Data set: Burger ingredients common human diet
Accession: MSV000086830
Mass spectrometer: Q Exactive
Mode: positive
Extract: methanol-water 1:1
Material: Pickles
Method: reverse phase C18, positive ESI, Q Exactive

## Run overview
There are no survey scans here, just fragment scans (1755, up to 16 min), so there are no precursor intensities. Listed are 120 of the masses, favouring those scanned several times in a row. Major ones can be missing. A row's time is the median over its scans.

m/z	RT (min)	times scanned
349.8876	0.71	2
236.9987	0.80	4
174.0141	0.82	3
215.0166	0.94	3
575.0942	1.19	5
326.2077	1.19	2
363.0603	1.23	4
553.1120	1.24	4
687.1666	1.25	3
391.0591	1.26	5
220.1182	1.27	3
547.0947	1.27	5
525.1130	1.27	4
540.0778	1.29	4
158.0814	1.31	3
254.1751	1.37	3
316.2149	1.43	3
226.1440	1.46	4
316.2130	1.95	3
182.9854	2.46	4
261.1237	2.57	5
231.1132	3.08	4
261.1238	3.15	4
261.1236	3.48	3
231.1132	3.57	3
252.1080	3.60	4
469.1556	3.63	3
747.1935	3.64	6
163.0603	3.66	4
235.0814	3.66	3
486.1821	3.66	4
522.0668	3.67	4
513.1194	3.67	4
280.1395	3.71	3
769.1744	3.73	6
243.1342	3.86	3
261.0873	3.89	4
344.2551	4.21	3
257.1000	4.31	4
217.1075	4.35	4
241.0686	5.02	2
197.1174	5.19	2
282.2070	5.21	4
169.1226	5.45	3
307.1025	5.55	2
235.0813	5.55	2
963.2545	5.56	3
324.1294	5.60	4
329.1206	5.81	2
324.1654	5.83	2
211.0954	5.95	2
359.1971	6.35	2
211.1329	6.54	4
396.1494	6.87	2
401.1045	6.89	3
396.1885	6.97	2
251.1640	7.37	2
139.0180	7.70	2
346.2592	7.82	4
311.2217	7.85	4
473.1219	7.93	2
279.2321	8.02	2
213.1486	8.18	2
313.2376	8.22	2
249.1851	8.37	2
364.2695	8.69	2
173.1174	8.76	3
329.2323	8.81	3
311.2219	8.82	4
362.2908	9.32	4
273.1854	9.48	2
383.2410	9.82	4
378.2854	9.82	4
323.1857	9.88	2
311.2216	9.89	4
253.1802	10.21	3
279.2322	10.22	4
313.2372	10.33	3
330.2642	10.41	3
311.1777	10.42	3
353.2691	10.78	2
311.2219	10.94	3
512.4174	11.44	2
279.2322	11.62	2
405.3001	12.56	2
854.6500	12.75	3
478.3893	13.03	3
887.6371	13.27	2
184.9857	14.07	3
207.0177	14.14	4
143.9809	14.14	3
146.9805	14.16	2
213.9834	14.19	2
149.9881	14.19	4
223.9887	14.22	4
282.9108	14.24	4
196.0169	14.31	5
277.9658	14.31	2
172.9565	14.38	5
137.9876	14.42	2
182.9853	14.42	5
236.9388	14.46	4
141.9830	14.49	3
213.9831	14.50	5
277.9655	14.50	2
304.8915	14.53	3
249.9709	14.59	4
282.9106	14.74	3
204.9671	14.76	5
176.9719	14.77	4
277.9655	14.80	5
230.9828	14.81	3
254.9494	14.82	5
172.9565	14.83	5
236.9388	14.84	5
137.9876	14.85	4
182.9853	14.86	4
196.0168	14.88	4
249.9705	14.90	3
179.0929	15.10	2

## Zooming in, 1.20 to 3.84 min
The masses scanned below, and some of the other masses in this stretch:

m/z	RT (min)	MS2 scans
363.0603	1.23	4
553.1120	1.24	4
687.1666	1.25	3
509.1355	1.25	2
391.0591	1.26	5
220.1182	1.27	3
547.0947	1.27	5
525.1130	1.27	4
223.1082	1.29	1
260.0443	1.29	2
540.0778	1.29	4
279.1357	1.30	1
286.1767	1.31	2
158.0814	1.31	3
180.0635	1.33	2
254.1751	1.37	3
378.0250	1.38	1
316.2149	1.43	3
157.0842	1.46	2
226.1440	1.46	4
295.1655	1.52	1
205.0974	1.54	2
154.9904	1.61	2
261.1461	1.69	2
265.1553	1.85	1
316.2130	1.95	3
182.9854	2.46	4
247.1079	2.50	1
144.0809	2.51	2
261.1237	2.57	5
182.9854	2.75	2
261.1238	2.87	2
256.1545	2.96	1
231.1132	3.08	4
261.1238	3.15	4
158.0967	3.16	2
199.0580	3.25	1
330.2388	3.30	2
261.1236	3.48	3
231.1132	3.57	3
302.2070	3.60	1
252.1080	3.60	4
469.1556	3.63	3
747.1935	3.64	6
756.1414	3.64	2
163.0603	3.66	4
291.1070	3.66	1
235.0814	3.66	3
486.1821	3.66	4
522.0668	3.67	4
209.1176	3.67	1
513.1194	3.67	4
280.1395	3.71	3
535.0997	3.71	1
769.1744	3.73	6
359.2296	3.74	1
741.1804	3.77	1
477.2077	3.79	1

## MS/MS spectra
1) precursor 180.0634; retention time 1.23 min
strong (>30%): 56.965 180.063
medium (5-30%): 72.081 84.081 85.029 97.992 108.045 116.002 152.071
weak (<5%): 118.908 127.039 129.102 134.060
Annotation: The ion is C7H11NNaO3+. This ion alone may not settle the call.

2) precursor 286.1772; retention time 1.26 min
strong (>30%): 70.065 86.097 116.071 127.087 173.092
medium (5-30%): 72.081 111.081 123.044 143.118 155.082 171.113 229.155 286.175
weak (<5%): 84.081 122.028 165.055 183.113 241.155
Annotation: Level 3: related to the [M+H]+ ion of diprotin A, CCC(C)C(N)C(=O)N1CCCC1C(=O)NC(C(=O)O)C(C)CC, with -C4H8 (-56.0626 Da). (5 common, 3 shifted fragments) Formula C13H23N3O4, [M+H]+. Treat the relationship as a lead only.
Annotated peaks:
  m/z 286.175 C13H24N3O4+ precursor
  m/z 229.155 C11H21N2O3+ (C2H3NO lost)
  m/z 173.092 C7H13N2O3+
  m/z 155.082 C7H11N2O2+
  m/z 127.087 C6H11N2O+
  m/z 116.071 C5H10NO2+
  m/z 86.097 C5H12N+
  m/z 84.081 C5H10N+
  m/z 72.081 C4H10N+
  m/z 70.065 C4H8N+

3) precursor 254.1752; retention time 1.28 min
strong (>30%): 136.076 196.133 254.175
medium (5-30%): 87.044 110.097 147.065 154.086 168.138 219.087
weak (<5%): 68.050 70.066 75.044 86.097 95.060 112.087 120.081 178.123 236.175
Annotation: The ion is C14H24NO3+. Confidence 0.93.
Annotated peaks:
  m/z 254.175 C14H24NO3+ precursor
  m/z 196.133 C11H18NO2+ (C3H6O lost)
  m/z 168.138 C10H18NO+ (C4H6O2 lost)
  m/z 154.086 C8H12NO2+
  m/z 136.076 C8H10NO+
  m/z 110.097 C7H12N+
  m/z 87.044 C4H7O2+
  m/z 68.050 C4H6N+

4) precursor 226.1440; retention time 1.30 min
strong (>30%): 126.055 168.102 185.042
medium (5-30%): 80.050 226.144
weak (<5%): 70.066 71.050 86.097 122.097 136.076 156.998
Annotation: The ion is C12H20NO3+. Confidence 0.96.
Annotated peaks:
  m/z 226.144 C12H20NO3+ precursor
  m/z 168.102 C9H14NO2+ (C3H6O lost)
  m/z 126.055 C6H8NO2+
  m/z 80.050 C5H6N+

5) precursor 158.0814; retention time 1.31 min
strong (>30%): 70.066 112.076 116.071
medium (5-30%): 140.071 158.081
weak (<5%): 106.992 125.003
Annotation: Likely N-acetylproline, CC(=O)N1CCCC1C(=O)O (C7H11NO3, [M+H]+). Confidence 0.82. Likely class: Carboxylic acids and derivatives.
Chance of each structure for C7H11NO3 [M+H]+:
  N-acetylproline, CC(=O)N1CCCC1C(=O)O, p=82%
  none of these, p=18%
Annotated peaks:
  m/z 158.081 C7H12NO3+ precursor
  m/z 140.071 C7H10NO2+ (H2O lost)
  m/z 116.071 C5H10NO2+ (C2H2O lost)
  m/z 112.076 C6H10NO+ (CH2O2 lost)
  m/z 70.066 C4H8N+ pyrrolinium (proline/pyrrolidine immonium)

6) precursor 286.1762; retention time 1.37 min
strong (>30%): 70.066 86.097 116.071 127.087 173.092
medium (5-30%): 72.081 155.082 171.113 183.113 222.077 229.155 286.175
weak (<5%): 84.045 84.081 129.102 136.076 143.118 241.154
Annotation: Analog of diprotin A (CCC(C)C(N)C(=O)N1CCCC1C(=O)NC(C(=O)O)C(C)CC); mass difference -56.0626, -C4H8. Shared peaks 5, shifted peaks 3. Ion C13H24N3O4+, neutral C13H23N3O4. Treat the relationship as a lead only.
Annotated peaks:
  m/z 286.175 C13H24N3O4+ precursor
  m/z 229.155 C11H21N2O3+ (C2H3NO lost)
  m/z 173.092 C7H13N2O3+
  m/z 155.082 C7H11N2O2+
  m/z 129.102 C6H13N2O+
  m/z 127.087 C6H11N2O+
  m/z 116.071 C5H10NO2+
  m/z 86.097 C5H12N+
  m/z 84.081 C5H10N+
  m/z 84.045 C4H6NO+
  m/z 72.081 C4H10N+
  m/z 70.066 C4H8N+

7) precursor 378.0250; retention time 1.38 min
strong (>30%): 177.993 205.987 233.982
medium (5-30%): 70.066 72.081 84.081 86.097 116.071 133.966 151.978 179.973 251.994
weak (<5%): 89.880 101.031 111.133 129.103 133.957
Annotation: Reads as inorganic or metal-containing ion. Confidence 0.80.

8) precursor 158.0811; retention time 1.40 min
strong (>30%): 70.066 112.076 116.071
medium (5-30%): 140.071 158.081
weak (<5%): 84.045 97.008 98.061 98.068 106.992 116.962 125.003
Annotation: Likely N-acetylproline, CC(=O)N1CCCC1C(=O)O (C7H11NO3, [M+H]+). Confidence 0.76. Likely class: Carboxylic acids and derivatives. This scan alone may not settle the call.
Chance of each structure for C7H11NO3 [M+H]+:
  N-acetylproline, CC(=O)N1CCCC1C(=O)O, p=76%
  none of these, p=24%
Annotated peaks:
  m/z 158.081 C7H12NO3+ precursor
  m/z 140.071 C7H10NO2+ (H2O lost)
  m/z 116.071 C5H10NO2+ (C2H2O lost)
  m/z 112.076 C6H10NO+ (CH2O2 lost)
  m/z 70.066 C4H8N+ pyrrolinium (proline/pyrrolidine immonium)

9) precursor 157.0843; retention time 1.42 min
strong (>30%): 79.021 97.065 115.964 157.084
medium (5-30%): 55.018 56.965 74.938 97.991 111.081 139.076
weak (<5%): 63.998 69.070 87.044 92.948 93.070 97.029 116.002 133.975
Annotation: Fragments with one fitting formula: 139.076 C8H11O2+, 111.081 C7H11O+, 97.065 C6H9O+.

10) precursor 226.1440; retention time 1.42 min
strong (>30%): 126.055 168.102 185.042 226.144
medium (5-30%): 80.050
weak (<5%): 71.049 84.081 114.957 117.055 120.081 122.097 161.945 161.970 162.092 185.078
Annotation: The ion is C12H20NO3+. Confidence 0.96.
Annotated peaks:
  m/z 226.144 C12H20NO3+ precursor
  m/z 168.102 C9H14NO2+ (C3H6O lost)
  m/z 126.055 C6H8NO2+
  m/z 80.050 C5H6N+

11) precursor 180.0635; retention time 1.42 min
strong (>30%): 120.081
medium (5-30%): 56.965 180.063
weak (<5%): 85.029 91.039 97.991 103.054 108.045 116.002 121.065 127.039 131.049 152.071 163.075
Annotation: Comes out with scan 5, and together they fit one molecule, C7H11NO3, as [M+H]+ there and [M+Na]+ here. The ion is then C7H11NNaO3+.

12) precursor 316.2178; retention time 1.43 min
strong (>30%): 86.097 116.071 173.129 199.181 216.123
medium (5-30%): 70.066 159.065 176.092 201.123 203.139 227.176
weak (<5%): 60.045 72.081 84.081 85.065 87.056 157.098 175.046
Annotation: Fragments with one fitting formula: 116.071 C5H10NO2+, 86.097 C5H12N+, 70.066 C4H8N+.

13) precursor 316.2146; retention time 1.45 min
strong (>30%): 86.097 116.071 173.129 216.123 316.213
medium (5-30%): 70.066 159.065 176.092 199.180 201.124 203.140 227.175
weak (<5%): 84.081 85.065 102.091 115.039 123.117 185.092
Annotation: Fragments with one fitting formula: 123.117 C9H15+, 116.071 C5H10NO2+, 115.039 C5H7O3+, 86.097 C5H12N+, 85.065 C5H9O+, 84.081 C5H10N+, 70.066 C4H8N+.

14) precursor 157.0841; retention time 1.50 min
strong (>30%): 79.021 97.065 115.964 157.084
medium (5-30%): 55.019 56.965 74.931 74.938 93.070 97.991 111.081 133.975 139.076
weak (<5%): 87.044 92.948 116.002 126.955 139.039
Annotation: Fragments with one fitting formula: 111.081 C7H11O+, 97.065 C6H9O+.

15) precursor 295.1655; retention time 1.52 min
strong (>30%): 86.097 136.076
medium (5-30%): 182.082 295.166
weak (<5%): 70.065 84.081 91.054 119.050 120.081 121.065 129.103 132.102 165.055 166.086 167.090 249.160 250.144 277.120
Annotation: Level 2: Ile-Tyr | C15H22N2O4 | [M+H]+ | CCC(C)C(N)C(=O)NC(Cc1ccc(O)cc1)C(=O)O Stereochemistry is not determined.
Annotated peaks:
  m/z 295.166 C15H23N2O4+ precursor
  m/z 249.160 C14H21N2O2+ (CH2O2 lost)
  m/z 182.082 C9H12NO3+
  m/z 165.055 C9H9O3+
  m/z 136.076 C8H10NO+
  m/z 129.103 C6H13N2O+
  m/z 120.081 C8H10N+
  m/z 119.050 C8H7O+
  m/z 91.054 C7H7+
  m/z 86.097 C5H12N+
  m/z 84.081 C5H10N+
  m/z 70.065 C4H8N+

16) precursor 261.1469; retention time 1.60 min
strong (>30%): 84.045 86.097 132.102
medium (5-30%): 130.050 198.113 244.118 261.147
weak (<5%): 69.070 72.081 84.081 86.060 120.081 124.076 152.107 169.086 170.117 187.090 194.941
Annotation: [M+H]+ of C11H20N2O5; a weak lead is gamma-Glutamylleucine, CC(C)CC(NC(=O)CCC(N)C(=O)O)C(=O)O or something close to it. Confidence 0.66.
Chance of each structure for C11H20N2O5 [M+H]+:
  gamma-Glutamylleucine, CC(C)CC(NC(=O)CCC(N)C(=O)O)C(=O)O, p=38%
  gamma-Glu-Ile, CCC(C)C(NC(=O)CCC(N)C(=O)O)C(=O)O, p=11%
  2-[[(4S)-4-amino-4-carboxybutanoyl]amino]hexanoic acid, CCCCC(NC(=O)CCC(N)C(=O)O)C(=O)O, p=3%
  none of these, p=48%
Annotated peaks:
  m/z 261.147 C11H21N2O5+ precursor
  m/z 244.118 C11H18NO5+ (NH3 lost)
  m/z 198.113 C10H16NO3+ (CH5NO2 lost)
  m/z 132.102 C6H14NO2+
  m/z 130.050 C5H8NO3+
  m/z 86.097 C5H12N+
  m/z 84.045 C4H6NO+

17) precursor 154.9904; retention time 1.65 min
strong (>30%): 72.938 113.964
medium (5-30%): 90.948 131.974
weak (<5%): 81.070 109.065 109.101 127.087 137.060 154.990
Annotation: Reads as inorganic or metal-containing ion. Confidence 0.80.

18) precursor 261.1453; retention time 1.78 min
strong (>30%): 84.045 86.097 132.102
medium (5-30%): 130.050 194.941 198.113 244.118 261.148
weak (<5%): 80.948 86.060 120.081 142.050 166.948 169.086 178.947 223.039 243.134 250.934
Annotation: Neutral formula C11H20N2O5 ([M+H]+); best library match gamma-Glutamylleucine, SMILES CC(C)CC(N=C(O)CCC(N)C(=O)O)C(=O)O. Regioisomers cannot be ruled out by MS2.
Annotated peaks:
  m/z 244.118 C11H18NO5+ (NH3 lost)
  m/z 243.134 C11H19N2O4+ (H2O lost)
  m/z 198.113 C10H16NO3+ (CH5NO2 lost)
  m/z 169.086 C9H13O3+ (C2H8N2O2 lost)
  m/z 142.050 C6H8NO3+
  m/z 132.102 C6H14NO2+
  m/z 130.050 C5H8NO3+
  m/z 86.097 C5H12N+
  m/z 86.060 C4H8NO+
  m/z 84.045 C4H6NO+

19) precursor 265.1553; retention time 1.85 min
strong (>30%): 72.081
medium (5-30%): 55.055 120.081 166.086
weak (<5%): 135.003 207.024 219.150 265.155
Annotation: [M+H]+ of Valylphenylalanine (C14H20N2O3); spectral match. CC(C)C(N)C(=O)NC(Cc1ccccc1)C(=O)O.
Annotated peaks:
  m/z 265.155 C14H21N2O3+ precursor
  m/z 219.150 C13H19N2O+ (CH2O2 lost)
  m/z 166.086 C9H12NO2+ (*NC(Cc1ccccc1)C(=O)O)
  m/z 120.081 C8H10N+ phenylalanine immonium
  m/z 72.081 C4H10N+ valine immonium
  m/z 55.055 C4H7+

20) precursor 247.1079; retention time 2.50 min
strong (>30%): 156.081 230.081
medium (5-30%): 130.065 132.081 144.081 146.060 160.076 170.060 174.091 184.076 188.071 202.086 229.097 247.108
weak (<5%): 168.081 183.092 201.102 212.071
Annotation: Likely formula C13H14N2O3 ([M+H]+, ion C13H15N2O3+). Confidence 0.95.
Chance of each structure for C13H14N2O3 [M+H]+:
  O=C(O)C1Cc2c([nH]c3ccccc23)C(CO)N1, p=43%
  2-amino-5-(1H-indol-3-yl)-4-oxopentanoic acid, NC(CC(=O)Cc1c[nH]c2ccccc12)C(=O)O, p=4%
  none of these, p=53%
Annotated peaks:
  m/z 247.108 C13H15N2O3+ precursor
  m/z 230.081 C13H12NO3+ (NH3 lost)
  m/z 229.097 C13H13N2O2+ (H2O lost)
  m/z 212.071 C13H10NO2+ (H2O + NH3 lost)
  m/z 202.086 C12H12NO2+ (CH3NO lost)
  m/z 188.071 C11H10NO2+ (C2H5NO lost)
  m/z 184.076 C12H10NO+ (CH5NO2 lost)
  m/z 174.091 C11H12NO+ (C2H3NO2 lost)
  m/z 170.060 C11H8NO+ (C2H7NO2 lost)
  m/z 160.076 C10H10NO+ (C3H5NO2 lost)
  m/z 156.081 C11H10N+ (C2H5NO3 lost)
  m/z 146.060 C9H8NO+
  m/z 144.081 C10H10N+
  m/z 132.081 C9H10N+
  m/z 130.065 C9H8N+

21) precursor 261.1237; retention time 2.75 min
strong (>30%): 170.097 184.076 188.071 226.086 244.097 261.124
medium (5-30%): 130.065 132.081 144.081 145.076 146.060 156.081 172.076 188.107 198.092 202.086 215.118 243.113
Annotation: C14H17N2O3+ fits the precursor's mass; [M+H]+ of C14H16N2O3. Structure not assigned.
Annotated peaks:
  m/z 261.124 C14H17N2O3+ precursor
  m/z 244.097 C14H14NO3+ (NH3 lost)
  m/z 243.113 C14H15N2O2+ (H2O lost)
  m/z 226.086 C14H12NO2+ (H2O + NH3 lost)
  m/z 215.118 C13H15N2O+ (CH2O2 lost)
  m/z 202.086 C12H12NO2+ (C2H5NO lost)
  m/z 198.092 C13H12NO+ (CH5NO2 lost)
  m/z 188.107 C12H14NO+ (C2H3NO2 lost)
  m/z 188.071 C11H10NO2+ (C3H7NO lost)
  m/z 184.076 C12H10NO+ (C2H7NO2 lost)
  m/z 172.076 C11H10NO+ (C3H7NO2 lost)
  m/z 170.097 C12H12N+ (C2H5NO3 lost)
  m/z 156.081 C11H10N+
  m/z 146.060 C9H8NO+
  m/z 145.076 C9H9N2+
  m/z 144.081 C10H10N+
  m/z 132.081 C9H10N+
  m/z 130.065 C9H8N+

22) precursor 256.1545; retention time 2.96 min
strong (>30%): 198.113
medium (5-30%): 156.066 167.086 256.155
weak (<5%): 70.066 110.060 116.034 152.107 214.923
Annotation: Level 4: C13H22NO4+.
Annotated peaks:
  m/z 256.155 C13H22NO4+ precursor
  m/z 198.113 C10H16NO3+ (C3H6O lost)
  m/z 167.086 C13H11+
  m/z 156.066 C7H10NO3+
  m/z 110.060 C6H8NO+

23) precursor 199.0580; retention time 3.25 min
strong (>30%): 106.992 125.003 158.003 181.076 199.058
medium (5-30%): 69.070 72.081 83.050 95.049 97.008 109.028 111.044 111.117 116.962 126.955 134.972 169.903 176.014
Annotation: Fragments with one fitting formula: 95.049 C6H7O+, 83.050 C5H7O+, 69.070 C5H9+.

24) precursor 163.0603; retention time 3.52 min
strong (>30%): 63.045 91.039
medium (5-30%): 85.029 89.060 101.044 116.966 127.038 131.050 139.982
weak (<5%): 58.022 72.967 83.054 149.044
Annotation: The ion is C6H11O5+. Confidence 0.99.
Annotated peaks:
  m/z 149.044 C5H9O5+ (CH2 lost)
  m/z 127.038 C6H7O3+ (2 H2O lost)
  m/z 91.039 C3H7O3+ (C3H4O2 lost)
  m/z 89.060 C4H9O2+ (C2H2O3 lost)
  m/z 85.029 C4H5O2+ (C2H6O3 lost)
  m/z 63.045 C2H7O2+

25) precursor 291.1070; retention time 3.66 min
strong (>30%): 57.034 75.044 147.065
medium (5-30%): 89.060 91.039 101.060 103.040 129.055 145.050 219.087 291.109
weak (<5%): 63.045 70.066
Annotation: Ion formula probably C12H19O8+. This scan alone may not settle the call. Confidence 0.77.
Annotated peaks:
  m/z 291.109 C12H19O8+ precursor
  m/z 219.087 C9H15O6+ (C3H4O2 lost)
  m/z 147.065 C6H11O4+
  m/z 145.050 C6H9O4+
  m/z 129.055 C6H9O3+
  m/z 103.040 C4H7O3+
  m/z 101.060 C5H9O2+
  m/z 91.039 C3H7O3+
  m/z 89.060 C4H9O2+
  m/z 75.044 C3H7O2+
  m/z 63.045 C2H7O2+
  m/z 57.034 C3H5O+

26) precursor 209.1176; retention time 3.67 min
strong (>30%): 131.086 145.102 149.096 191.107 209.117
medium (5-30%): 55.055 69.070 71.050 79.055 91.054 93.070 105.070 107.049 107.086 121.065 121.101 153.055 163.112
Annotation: The ion is C12H17O3+. Confidence 1.00.
Annotated peaks:
  m/z 209.117 C12H17O3+ precursor
  m/z 191.107 C12H15O2+ (H2O lost)
  m/z 163.112 C11H15O+ (CH2O2 lost)
  m/z 153.055 C8H9O3+ (C4H8 lost)
  m/z 149.096 C10H13O+ (C2H4O2 lost)
  m/z 145.102 C11H13+ (CH2O2 + H2O lost)
  m/z 131.086 C10H11+ (C2H6O3 lost)
  m/z 121.101 C9H13+ (C3H4O3 lost)
  m/z 121.065 C8H9O+ (C4H8O2 lost)
  m/z 107.086 C8H11+
  m/z 107.049 C7H7O+
  m/z 105.070 C8H9+
  m/z 93.070 C7H9+
  m/z 91.054 C7H7+
  m/z 79.055 C6H7+
  m/z 71.050 C4H7O+
  m/z 69.070 C5H9+
  m/z 55.055 C4H7+

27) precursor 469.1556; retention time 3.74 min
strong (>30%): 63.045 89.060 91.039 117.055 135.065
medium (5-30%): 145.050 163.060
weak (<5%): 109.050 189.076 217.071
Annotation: Ion formula probably C18H29O14+. Confidence 0.83.
Annotated peaks:
  m/z 217.071 C9H13O6+
  m/z 163.060 C6H11O5+
  m/z 145.050 C6H9O4+
  m/z 135.065 C5H11O4+
  m/z 117.055 C5H9O3+
  m/z 91.039 C3H7O3+
  m/z 89.060 C4H9O2+
  m/z 63.045 C2H7O2+

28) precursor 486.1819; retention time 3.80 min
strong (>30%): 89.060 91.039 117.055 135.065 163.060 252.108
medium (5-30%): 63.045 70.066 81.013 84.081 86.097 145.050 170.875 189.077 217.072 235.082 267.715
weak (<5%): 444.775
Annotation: Ion formula probably C18H32NO14+. Confidence 0.90.
Annotated peaks:
  m/z 252.108 C9H18NO7+
  m/z 235.082 C9H15O7+
  m/z 217.072 C9H13O6+
  m/z 189.077 C8H13O5+
  m/z 163.060 C6H11O5+
  m/z 145.050 C6H9O4+
  m/z 135.065 C5H11O4+
  m/z 117.055 C5H9O3+
  m/z 91.039 C3H7O3+
  m/z 89.060 C4H9O2+
  m/z 63.045 C2H7O2+

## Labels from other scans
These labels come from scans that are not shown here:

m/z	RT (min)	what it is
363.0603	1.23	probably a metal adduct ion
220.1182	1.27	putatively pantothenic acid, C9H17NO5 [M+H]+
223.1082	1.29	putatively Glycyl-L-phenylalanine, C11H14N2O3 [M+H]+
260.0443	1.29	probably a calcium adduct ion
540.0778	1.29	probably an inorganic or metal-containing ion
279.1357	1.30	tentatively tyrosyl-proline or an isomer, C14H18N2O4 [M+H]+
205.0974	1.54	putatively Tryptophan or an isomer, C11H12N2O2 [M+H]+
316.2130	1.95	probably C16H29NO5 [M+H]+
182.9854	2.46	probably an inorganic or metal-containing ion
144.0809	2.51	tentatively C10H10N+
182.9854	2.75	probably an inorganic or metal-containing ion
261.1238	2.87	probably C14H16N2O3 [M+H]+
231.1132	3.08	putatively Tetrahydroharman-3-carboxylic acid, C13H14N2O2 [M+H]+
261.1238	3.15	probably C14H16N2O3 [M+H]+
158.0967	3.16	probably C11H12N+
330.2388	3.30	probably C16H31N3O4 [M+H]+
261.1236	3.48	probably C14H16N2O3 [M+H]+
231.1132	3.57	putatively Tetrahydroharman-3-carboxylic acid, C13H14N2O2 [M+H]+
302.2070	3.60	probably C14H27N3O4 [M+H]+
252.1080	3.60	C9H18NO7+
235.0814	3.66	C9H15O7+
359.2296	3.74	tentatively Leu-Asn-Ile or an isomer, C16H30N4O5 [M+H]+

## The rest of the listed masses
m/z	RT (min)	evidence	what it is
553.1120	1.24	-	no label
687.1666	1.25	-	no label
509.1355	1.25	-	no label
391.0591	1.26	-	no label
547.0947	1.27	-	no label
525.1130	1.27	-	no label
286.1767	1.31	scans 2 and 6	probably C13H23N3O4 [M+H]+
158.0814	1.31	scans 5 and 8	likely N-acetylproline, C7H11NO3 [M+H]+
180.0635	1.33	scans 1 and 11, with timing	probably [M+Na]+ of the molecule that gives 158.0814 (likely N-acetylproline)
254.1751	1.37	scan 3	C14H24NO3+
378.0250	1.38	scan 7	probably an inorganic or metal-containing ion
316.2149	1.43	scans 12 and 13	no label
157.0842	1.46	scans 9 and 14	no label
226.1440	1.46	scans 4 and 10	C12H20NO3+
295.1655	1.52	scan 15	putatively Ile-Tyr or an isomer, C15H22N2O4 [M+H]+
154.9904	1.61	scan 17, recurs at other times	probably an inorganic or metal-containing ion (perhaps background, or a peak's tail)
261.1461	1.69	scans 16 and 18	putatively gamma-Glutamylleucine or an isomer, C11H20N2O5 [M+H]+
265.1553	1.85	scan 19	putatively Valylphenylalanine, C14H20N2O3 [M+H]+
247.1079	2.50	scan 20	probably C13H14N2O3 [M+H]+
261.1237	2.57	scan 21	probably C14H16N2O3 [M+H]+
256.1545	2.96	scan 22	C13H22NO4+
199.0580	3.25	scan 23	no label
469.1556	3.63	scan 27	tentatively C18H29O14+
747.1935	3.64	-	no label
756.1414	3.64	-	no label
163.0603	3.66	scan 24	C6H11O5+
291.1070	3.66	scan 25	tentatively C12H19O8+
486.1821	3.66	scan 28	tentatively C18H32NO14+
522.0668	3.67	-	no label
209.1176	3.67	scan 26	C12H17O3+
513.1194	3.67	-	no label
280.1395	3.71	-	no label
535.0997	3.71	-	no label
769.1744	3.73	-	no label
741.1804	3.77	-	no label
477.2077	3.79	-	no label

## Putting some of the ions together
- At 1.31 min, 2 masses probably come from one molecule, likely N-acetylproline (C7H11NO3): 158.0814 [M+H]+ and 180.0635 [M+Na]+.